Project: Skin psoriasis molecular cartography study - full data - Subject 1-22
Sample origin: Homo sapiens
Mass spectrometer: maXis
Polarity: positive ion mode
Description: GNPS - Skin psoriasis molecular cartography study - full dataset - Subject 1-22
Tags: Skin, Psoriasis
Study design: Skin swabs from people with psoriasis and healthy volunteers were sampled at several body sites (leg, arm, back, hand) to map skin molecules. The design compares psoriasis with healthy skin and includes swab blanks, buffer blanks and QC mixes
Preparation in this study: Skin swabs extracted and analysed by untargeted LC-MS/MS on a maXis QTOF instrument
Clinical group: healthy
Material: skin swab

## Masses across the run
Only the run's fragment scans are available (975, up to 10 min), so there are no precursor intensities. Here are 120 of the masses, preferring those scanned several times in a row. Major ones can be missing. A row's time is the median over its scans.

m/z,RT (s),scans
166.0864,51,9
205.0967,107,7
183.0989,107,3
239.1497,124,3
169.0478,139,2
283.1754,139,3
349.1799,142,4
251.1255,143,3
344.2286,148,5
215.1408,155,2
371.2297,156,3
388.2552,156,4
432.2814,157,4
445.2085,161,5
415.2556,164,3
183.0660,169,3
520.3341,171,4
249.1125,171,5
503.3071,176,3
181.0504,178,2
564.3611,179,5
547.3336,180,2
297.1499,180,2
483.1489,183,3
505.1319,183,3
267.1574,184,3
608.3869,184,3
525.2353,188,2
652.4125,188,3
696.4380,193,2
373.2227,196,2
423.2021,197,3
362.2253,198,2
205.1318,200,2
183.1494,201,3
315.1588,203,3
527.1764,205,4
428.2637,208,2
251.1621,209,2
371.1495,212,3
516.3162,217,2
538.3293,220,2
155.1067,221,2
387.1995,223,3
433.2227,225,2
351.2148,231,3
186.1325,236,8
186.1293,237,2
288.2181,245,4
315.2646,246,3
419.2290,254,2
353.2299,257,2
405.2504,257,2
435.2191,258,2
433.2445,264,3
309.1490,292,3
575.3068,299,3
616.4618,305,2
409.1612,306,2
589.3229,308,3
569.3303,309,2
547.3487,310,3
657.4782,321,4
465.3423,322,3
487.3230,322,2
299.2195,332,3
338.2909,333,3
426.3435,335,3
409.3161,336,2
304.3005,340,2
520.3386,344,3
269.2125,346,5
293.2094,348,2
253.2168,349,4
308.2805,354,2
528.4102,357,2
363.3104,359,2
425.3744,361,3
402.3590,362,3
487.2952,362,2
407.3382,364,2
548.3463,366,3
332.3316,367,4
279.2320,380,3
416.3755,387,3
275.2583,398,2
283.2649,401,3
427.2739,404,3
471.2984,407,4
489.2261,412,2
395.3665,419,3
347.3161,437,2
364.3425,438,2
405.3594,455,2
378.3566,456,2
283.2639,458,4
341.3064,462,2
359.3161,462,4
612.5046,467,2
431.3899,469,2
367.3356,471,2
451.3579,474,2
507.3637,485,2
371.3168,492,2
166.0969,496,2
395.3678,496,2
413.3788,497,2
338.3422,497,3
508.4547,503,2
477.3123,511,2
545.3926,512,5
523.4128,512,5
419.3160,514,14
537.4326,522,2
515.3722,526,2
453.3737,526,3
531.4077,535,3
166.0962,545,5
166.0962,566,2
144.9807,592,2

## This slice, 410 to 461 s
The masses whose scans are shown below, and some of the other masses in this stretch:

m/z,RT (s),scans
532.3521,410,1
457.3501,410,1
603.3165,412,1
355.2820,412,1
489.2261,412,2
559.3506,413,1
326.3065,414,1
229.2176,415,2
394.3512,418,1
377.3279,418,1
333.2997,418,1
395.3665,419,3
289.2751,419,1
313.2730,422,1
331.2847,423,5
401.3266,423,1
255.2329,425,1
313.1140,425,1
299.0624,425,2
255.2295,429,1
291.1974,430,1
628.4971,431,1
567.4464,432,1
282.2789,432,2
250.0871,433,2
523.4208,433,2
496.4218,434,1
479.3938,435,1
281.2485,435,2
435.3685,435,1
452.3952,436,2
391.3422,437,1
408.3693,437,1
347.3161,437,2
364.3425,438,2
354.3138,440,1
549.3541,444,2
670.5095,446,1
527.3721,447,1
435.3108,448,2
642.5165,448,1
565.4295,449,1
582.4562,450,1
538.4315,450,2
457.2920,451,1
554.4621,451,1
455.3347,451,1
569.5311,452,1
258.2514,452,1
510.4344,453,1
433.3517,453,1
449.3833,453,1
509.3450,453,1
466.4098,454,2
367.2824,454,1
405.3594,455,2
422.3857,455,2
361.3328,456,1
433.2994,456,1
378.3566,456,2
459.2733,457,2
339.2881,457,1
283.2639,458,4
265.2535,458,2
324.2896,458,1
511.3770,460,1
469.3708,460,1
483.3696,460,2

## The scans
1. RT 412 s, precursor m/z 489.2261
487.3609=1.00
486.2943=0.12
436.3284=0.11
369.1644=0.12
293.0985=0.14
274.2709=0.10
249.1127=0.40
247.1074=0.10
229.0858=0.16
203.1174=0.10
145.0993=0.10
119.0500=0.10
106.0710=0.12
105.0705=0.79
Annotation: Ion formula probably C30H33O6+. Another ion of the same compound would help confirm this.

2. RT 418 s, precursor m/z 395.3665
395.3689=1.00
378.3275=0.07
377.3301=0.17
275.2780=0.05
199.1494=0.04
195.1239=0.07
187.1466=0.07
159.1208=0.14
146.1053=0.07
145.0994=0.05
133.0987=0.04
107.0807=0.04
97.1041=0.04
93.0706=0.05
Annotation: Ion formula probably C29H47+. This scan alone may not settle the call.

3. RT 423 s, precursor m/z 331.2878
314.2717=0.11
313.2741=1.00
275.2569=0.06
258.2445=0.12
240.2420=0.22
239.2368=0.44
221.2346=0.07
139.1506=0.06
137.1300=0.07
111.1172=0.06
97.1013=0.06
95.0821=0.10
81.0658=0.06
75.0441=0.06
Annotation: Low-mass fragments fit 111.1172 C8H15+, 97.1013 C7H13+, 75.0441 C3H7O2+.

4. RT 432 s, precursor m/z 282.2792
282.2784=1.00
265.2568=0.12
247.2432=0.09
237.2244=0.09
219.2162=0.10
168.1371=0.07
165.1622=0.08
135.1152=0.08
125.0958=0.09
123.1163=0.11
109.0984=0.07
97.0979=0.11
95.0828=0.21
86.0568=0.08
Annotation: Ion C18H36NO+, likely [M+H]+ of C18H35NO; structure open.

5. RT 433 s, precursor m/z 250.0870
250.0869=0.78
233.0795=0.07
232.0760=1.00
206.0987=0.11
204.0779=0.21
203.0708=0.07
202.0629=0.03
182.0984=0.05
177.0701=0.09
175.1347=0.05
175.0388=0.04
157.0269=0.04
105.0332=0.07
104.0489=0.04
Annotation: Ion C16H12NO2+, likely [M+H]+ of C16H11NO2; structure open. This scan alone may not settle the call.
Possible structures for C16H11NO2 [M+H]+ (probability):
- 2-Cyano-3,3-diphenylacrylic acid, N#CC(C(=O)O)=C(c1ccccc1)c1ccccc1, p=0.06
- 6-hydroxy-11H-indeno[1,2-c]isoquinolin-5-one, O=c1c2ccccc2c2c(n1O)-c1ccccc1C2, p=0.03
- 1-nitroso-3-phenylnaphthalen-2-ol, O=Nc1c(O)c(-c2ccccc2)cc2ccccc12, p=0.03
- other, p=0.88
Peaks:
- m/z 250.0869 C16H12NO2+ precursor
- m/z 232.0760 C16H10NO+ (loss of H2O)
- m/z 177.0701 C14H9+ (loss of C2H3NO2)
- m/z 105.0332 C7H5O+ (loss of C9H7NO)

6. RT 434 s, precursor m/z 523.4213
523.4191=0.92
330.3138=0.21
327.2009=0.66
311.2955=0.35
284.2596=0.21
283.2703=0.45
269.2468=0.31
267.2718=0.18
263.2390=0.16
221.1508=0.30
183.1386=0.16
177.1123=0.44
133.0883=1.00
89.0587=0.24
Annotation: Ion formula probably C28H59O8+. Some main peaks are unassigned, so the spectrum may be mixed.

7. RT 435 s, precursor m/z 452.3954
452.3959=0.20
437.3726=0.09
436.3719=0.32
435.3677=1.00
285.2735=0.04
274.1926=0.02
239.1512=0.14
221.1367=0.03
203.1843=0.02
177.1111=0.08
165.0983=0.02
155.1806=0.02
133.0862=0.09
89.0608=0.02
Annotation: [M+NH4]+ of C24H50O6; a weak lead is CCCCCCCCCCCCCCOCCOCCOCCOCCOCCO or something close to it. Class: Organooxygen compounds.
Peaks:
- m/z 452.3959 C24H54NO6+ precursor
- m/z 435.3677 C24H51O6+ (loss of NH3)

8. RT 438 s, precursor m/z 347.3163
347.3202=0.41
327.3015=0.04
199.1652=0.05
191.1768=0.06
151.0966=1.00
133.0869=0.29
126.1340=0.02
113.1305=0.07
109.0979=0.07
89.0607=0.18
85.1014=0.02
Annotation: [M+H]+ of C20H42O4; probably 2-[2-(2-tetradecoxyethoxy)ethoxy]ethanol, CCCCCCCCCCCCCCOCCOCCOCCO or a near isomer. Class: Organooxygen compounds.
Peaks:
- m/z 151.0966 C6H15O4+ (loss of C14H28)

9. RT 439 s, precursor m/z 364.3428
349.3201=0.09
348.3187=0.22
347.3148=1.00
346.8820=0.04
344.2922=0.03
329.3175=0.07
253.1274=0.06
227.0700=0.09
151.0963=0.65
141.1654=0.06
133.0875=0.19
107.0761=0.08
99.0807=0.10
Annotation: Elutes with scan 8, and the two masses fit one molecule, C20H42O4, as [M+H]+ there and [M+NH4]+ here. The ion is then C20H46NO4+.
Possible structures for C20H42O4 [M+NH4]+ (probability):
- 2-[2-(2-tetradecoxyethoxy)ethoxy]ethanol, CCCCCCCCCCCCCCOCCOCCOCCO, p=0.47
- other, p=0.53
Peaks:
- m/z 347.3148 C20H43O4+ (loss of NH3)
- m/z 151.0963 C6H15O4+
- m/z 99.0807 C6H11O+

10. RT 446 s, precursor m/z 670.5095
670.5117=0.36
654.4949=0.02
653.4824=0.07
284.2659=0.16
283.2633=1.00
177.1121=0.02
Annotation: [M+NH4]+ of C34H68O11; probably CCCCCCCCCCCCCCCC(=O)OCCOCCOCCOCCOCCOCCOCCOCCOCCO or a near isomer. Class: Fatty Acyls.
Peaks:
- m/z 670.5117 C34H72NO11+ precursor
- m/z 653.4824 C34H69O11+ (loss of NH3)
- m/z 283.2633 C18H35O2+

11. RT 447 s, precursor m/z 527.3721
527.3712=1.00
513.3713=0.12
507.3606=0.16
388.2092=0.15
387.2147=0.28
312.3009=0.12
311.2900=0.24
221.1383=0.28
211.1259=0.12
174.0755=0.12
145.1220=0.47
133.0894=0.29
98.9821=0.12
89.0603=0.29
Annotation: Ion formula probably C33H51O5+. The call may need more than this one scan.

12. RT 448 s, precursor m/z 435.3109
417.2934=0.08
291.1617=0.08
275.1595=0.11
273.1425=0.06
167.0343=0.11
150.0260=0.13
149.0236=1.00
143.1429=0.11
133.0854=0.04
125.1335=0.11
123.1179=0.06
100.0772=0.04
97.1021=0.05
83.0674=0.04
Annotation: Ion formula probably C26H43O5+. This scan alone may not settle the call.
Peaks:
- m/z 167.0343 C8H7O4+
- m/z 149.0236 C8H5O3+
- m/z 143.1429 C9H19O+
- m/z 125.1335 C9H17+
- m/z 123.1179 C9H15+
- m/z 97.1021 C7H13+

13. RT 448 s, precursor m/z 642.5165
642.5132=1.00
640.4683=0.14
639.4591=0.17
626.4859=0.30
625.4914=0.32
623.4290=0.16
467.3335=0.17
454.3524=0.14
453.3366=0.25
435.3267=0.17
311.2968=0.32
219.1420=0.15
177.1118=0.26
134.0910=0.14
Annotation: Ion formula probably C33H72NO10+. This scan alone may not settle the call.

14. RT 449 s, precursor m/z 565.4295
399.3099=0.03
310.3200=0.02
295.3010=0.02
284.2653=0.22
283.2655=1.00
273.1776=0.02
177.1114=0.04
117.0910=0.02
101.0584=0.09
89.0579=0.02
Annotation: Ion formula probably C30H61O9+. This scan alone may not settle the call.

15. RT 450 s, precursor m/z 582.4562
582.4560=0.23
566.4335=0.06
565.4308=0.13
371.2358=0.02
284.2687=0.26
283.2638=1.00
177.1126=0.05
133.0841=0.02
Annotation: [M+NH4]+ of C30H60O9; probably CCCCCCCCCCCCCCCC(=O)OCCOCCOCCOCCOCCOCCOCCO or a near isomer. Class: Fatty Acyls.
Peaks:
- m/z 582.4560 C30H64NO9+ precursor
- m/z 565.4308 C30H61O9+ (loss of NH3)
- m/z 283.2638 C18H35O2+
- m/z 177.1126 C8H17O4+

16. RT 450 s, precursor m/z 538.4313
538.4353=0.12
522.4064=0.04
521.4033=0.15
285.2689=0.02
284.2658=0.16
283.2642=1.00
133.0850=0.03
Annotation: [M+NH4]+ of C28H56O8; probably CCCCCCCCCCCCCCCC(=O)OCCOCCOCCOCCOCCOCCO or a near isomer. Class: Fatty Acyls.
Peaks:
- m/z 538.4353 C28H60NO8+ precursor
- m/z 521.4033 C28H57O8+ (loss of NH3)
- m/z 283.2642 C18H35O2+

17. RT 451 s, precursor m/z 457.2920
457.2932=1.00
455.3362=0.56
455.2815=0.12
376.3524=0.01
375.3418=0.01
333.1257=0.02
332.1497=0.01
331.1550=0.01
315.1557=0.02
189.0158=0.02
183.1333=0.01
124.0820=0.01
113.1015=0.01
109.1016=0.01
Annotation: Ion formula probably C26H42NaO5+. Another ion of the same compound would help confirm this.

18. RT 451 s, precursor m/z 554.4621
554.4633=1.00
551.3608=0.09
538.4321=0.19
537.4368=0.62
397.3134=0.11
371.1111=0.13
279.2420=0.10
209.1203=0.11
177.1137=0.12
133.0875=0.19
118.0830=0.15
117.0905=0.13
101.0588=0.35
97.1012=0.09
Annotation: Composition C29H64NO8+; not identified further. This scan alone may not settle the call.

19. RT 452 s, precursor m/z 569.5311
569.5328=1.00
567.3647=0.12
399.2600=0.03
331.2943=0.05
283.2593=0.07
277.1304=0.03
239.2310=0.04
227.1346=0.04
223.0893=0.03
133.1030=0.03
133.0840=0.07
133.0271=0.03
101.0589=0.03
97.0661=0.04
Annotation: Unassigned.

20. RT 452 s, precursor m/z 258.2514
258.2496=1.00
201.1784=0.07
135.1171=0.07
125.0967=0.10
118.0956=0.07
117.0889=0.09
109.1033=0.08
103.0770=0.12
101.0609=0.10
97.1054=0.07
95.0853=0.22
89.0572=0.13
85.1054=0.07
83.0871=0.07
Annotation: Not annotated.

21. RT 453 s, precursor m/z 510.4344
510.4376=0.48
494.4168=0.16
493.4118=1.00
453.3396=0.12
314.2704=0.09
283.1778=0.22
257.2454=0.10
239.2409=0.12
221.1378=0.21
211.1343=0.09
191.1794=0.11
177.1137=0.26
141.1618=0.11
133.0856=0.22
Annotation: Ion formula probably C27H60NO7+. Another ion of the same compound would help confirm this.
Peaks:
- m/z 510.4376 C27H60NO7+ precursor
- m/z 493.4118 C27H57O7+ (loss of NH3)
- m/z 257.2454 C16H33O2+
- m/z 211.1343 C12H19O3+
- m/z 191.1794 C14H23+

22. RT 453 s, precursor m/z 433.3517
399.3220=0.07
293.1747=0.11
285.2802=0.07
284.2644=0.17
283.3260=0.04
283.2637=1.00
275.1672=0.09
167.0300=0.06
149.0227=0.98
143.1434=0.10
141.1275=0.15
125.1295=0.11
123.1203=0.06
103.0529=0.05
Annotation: Ion C24H49O6+, likely [M+H]+ of C24H48O6; structure open.

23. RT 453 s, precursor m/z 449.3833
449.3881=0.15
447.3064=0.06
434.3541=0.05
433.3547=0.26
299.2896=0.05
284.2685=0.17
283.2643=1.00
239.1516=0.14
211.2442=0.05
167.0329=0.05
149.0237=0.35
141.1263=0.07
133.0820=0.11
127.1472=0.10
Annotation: Composition C25H53O6+; not identified further. This scan alone may not settle the call. Some main peaks are unassigned, so the spectrum may be mixed.

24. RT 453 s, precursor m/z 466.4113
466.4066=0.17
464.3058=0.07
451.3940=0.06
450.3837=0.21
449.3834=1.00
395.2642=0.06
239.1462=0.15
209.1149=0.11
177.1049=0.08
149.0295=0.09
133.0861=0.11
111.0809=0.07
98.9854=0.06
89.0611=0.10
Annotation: Ion formula probably C25H56NO6+. Another ion of the same compound would help confirm this.
Peaks:
- m/z 466.4066 C25H56NO6+ precursor
- m/z 449.3834 C25H53O6+ (loss of NH3)
- m/z 111.0809 C7H11O+

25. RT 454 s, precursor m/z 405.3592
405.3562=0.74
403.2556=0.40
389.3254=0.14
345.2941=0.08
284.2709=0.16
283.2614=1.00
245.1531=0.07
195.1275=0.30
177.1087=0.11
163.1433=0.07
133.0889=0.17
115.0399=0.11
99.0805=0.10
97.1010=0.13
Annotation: Composition C23H49O5+; not identified further. This scan alone may not settle the call. Some main peaks are unassigned, so the spectrum may be mixed.

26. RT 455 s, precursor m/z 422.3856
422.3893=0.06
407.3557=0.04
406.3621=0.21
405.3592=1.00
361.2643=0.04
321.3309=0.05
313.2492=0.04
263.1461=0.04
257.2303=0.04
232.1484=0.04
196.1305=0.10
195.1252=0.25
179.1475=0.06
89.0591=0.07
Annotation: Ion formula probably C23H52NO5+. This scan alone may not settle the call.
Possible structures for C23H48O5 [M+NH4]+ (probability):
- 2-[2-[2-(2-pentadecoxyethoxy)ethoxy]ethoxy]ethanol, CCCCCCCCCCCCCCCOCCOCCOCCOCCO, p=0.24
- other, p=0.76
Peaks:
- m/z 405.3592 C23H49O5+ (loss of NH3)

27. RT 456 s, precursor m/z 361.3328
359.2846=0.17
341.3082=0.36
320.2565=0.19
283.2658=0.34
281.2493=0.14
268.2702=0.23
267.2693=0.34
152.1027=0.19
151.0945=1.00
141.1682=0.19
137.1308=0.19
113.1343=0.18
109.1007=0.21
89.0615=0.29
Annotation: Ion formula probably C21H45O4+. Some main peaks are unassigned, so the spectrum may be mixed.

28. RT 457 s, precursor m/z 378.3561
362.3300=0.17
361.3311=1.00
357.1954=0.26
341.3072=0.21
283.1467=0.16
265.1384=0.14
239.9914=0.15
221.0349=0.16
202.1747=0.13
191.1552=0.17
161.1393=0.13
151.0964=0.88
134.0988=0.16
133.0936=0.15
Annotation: Composition C21H48NO4+; not identified further. This scan alone may not settle the call.

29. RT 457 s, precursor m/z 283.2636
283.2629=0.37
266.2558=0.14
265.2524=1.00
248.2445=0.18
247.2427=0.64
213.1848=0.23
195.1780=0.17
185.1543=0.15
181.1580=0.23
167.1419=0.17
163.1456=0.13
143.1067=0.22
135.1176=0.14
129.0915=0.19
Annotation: Composition C18H35O2+; not identified further.
Peaks:
- m/z 283.2629 C18H35O2+ precursor
- m/z 265.2524 C18H33O+ (loss of H2O)
- m/z 247.2427 C18H31+ (loss of 2 H2O)
- m/z 213.1848 C13H25O2+ (loss of C5H10)
- m/z 185.1543 C11H21O2+ (loss of C7H14)
- m/z 181.1580 C12H21O+ (loss of C6H14O)
- m/z 167.1419 C11H19O+ (loss of C7H16O)
- m/z 143.1067 C8H15O2+ (loss of C10H20)
- m/z 135.1176 C10H15+
- m/z 129.0915 C7H13O2+ (loss of C11H22)

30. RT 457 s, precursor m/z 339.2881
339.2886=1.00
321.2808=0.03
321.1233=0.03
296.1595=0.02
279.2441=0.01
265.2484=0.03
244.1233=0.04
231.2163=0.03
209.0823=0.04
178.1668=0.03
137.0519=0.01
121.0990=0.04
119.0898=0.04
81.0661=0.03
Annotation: Ion formula probably C21H39O3+. This scan alone may not settle the call.

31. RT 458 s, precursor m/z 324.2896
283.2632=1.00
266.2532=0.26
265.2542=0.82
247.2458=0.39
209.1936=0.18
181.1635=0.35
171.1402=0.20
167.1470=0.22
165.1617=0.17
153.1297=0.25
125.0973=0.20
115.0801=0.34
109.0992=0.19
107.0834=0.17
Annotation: Composition C20H38NO2+; not identified further. This scan alone may not settle the call. Some main peaks are unassigned, so the spectrum may be mixed.

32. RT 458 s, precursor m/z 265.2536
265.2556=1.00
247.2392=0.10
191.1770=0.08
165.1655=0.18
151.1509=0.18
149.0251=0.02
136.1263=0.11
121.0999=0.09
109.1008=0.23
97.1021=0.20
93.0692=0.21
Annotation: Tentative formulas, best first: C18H33O+, score 0.83. Assuming C18H33O+: peaks explained: 121.0999 C9H13+, 109.1008 C8H13+, 97.1021 C7H13+, 93.0692 C7H9+.

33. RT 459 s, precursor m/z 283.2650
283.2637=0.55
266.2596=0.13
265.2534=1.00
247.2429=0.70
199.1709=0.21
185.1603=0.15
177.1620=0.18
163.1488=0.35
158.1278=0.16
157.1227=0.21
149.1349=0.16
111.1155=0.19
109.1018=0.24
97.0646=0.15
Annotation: Composition C18H35O2+; not identified further.
Peaks:
- m/z 283.2637 C18H35O2+ precursor
- m/z 265.2534 C18H33O+ (loss of H2O)
- m/z 247.2429 C18H31+ (loss of 2 H2O)
- m/z 157.1227 C9H17O2+ (loss of C9H18)
- m/z 111.1155 C8H15+ (loss of C10H20O2)
- m/z 109.1018 C8H13+ (loss of C10H22O2)
- m/z 97.0646 C6H9O+ (loss of C12H26O)

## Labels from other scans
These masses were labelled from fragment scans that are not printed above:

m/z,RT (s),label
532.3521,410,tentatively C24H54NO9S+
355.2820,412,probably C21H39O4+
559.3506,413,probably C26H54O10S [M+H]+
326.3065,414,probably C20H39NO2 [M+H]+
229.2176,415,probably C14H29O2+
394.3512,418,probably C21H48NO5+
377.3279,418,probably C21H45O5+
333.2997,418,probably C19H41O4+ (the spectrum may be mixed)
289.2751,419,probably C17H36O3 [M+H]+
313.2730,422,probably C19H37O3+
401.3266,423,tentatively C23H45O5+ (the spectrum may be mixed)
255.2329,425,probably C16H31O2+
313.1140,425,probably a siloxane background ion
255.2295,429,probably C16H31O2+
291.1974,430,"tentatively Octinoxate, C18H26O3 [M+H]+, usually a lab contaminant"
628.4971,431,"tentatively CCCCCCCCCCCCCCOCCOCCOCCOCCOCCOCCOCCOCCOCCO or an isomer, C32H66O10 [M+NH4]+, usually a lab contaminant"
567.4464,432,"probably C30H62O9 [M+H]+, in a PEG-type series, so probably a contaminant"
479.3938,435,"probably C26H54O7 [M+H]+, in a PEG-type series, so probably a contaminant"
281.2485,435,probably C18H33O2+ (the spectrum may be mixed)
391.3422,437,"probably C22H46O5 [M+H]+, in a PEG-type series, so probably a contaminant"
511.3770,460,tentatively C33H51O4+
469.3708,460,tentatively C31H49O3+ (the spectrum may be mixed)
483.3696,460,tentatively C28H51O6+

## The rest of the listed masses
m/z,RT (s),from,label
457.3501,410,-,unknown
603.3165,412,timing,probably [M+2Na-H]+ of the molecule that gives 559.3506 (C26H54O10S)
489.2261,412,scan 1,tentatively C30H33O6+
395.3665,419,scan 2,tentatively C29H47+
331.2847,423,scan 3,unknown
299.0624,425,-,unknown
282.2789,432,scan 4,probably C18H35NO [M+H]+
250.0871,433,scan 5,probably C16H11NO2 [M+H]+
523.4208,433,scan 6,"tentatively C28H59O8+ (the spectrum may be mixed), in a PEG-type series, so probably a contaminant"
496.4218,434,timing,"probably [M+NH4]+ of the molecule that gives 479.3938 (C26H54O7), in a PEG-type series, so probably a contaminant"
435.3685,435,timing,"probably [M+H]+ of the molecule that gives 452.3952 (tentatively CCCCCCCCCCCCCCOCCOCCOCCOCCOCCO or an isomer), usually a lab contaminant"
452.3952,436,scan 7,"tentatively CCCCCCCCCCCCCCOCCOCCOCCOCCOCCO or an isomer, C24H50O6 [M+NH4]+, usually a lab contaminant"
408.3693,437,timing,"probably [M+NH4]+ of the molecule that gives 391.3422 (C22H46O5), in a PEG-type series, so probably a contaminant"
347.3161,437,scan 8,"likely 2-[2-(2-tetradecoxyethoxy)ethoxy]ethanol or an isomer, C20H42O4 [M+H]+, usually a lab contaminant"
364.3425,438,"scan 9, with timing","probably [M+NH4]+ of the molecule that gives 347.3161 (likely 2-[2-(2-tetradecoxyethoxy)ethoxy]ethanol or an isomer), usually a lab contaminant"
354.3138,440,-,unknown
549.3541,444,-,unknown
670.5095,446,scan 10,"likely CCCCCCCCCCCCCCCC(=O)OCCOCCOCCOCCOCCOCCOCCOCCOCCO or an isomer, C34H68O11 [M+NH4]+, usually a lab contaminant"
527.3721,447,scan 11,tentatively C33H51O5+
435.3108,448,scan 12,tentatively C26H43O5+
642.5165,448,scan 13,tentatively C33H72NO10+
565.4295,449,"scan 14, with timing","probably [M+H]+ of the molecule that gives 582.4562 (likely CCCCCCCCCCCCCCCC(=O)OCCOCCOCCOCCOCCOCCOCCO or an isomer), usually a lab contaminant"
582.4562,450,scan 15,"likely CCCCCCCCCCCCCCCC(=O)OCCOCCOCCOCCOCCOCCOCCO or an isomer, C30H60O9 [M+NH4]+, usually a lab contaminant"
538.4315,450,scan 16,"likely CCCCCCCCCCCCCCCC(=O)OCCOCCOCCOCCOCCOCCO or an isomer, C28H56O8 [M+NH4]+, usually a lab contaminant"
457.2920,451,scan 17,tentatively C26H42NaO5+
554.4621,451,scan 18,"probably C29H64NO8+, in a PEG-type series, so probably a contaminant"
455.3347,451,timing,probably [M+Na]+ of the molecule that gives 433.3517 (C24H48O6)
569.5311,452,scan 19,unknown
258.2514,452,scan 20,unknown
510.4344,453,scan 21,"tentatively C27H60NO7+, in a PEG-type series, so probably a contaminant"
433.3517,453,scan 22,probably C24H48O6 [M+H]+
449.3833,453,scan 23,probably C25H53O6+ (the spectrum may be mixed)
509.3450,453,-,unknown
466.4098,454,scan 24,"tentatively C25H56NO6+, in a PEG-type series, so probably a contaminant"
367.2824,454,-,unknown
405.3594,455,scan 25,probably C23H49O5+ (the spectrum may be mixed)
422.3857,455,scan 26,"tentatively C23H52NO5+, in a PEG-type series, so probably a contaminant"
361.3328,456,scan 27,tentatively C21H45O4+ (the spectrum may be mixed)
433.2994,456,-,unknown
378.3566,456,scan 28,"probably C21H48NO4+, in a PEG-type series, so probably a contaminant"
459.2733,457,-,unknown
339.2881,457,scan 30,tentatively C21H39O3+
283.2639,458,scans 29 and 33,C18H35O2+
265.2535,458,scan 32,unknown
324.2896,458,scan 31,probably C20H38NO2+ (the spectrum may be mixed)

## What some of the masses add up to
- At 413 s, 2 masses probably come from one molecule, C26H54O10S: 559.3506 [M+H]+ and 603.3165 [M+2Na-H]+.
- At 435 s, 2 masses probably come from one molecule, C26H54O7, in a PEG-type series, so probably a contaminant: 479.3938 [M+H]+ and 496.4218 [M+NH4]+.
- At 436 s, 2 masses probably come from one molecule, tentatively CCCCCCCCCCCCCCOCCOCCOCCOCCOCCO or an isomer (C24H50O6), usually a lab contaminant: 452.3952 [M+NH4]+ and 435.3685 [M+H]+.
- At 437 s, 2 masses probably come from one molecule, C22H46O5, in a PEG-type series, so probably a contaminant: 391.3422 [M+H]+ and 408.3693 [M+NH4]+.
- At 437 s, 2 masses probably come from one molecule, likely 2-[2-(2-tetradecoxyethoxy)ethoxy]ethanol or an isomer (C20H42O4), usually a lab contaminant: 347.3161 [M+H]+ and 364.3425 [M+NH4]+.
- At 450 s, 2 masses probably come from one molecule, likely CCCCCCCCCCCCCCCC(=O)OCCOCCOCCOCCOCCOCCOCCO or an isomer (C30H60O9), usually a lab contaminant: 582.4562 [M+NH4]+ and 565.4295 [M+H]+.
- At 453 s, 2 masses probably come from one molecule, C24H48O6: 433.3517 [M+H]+ and 455.3347 [M+Na]+.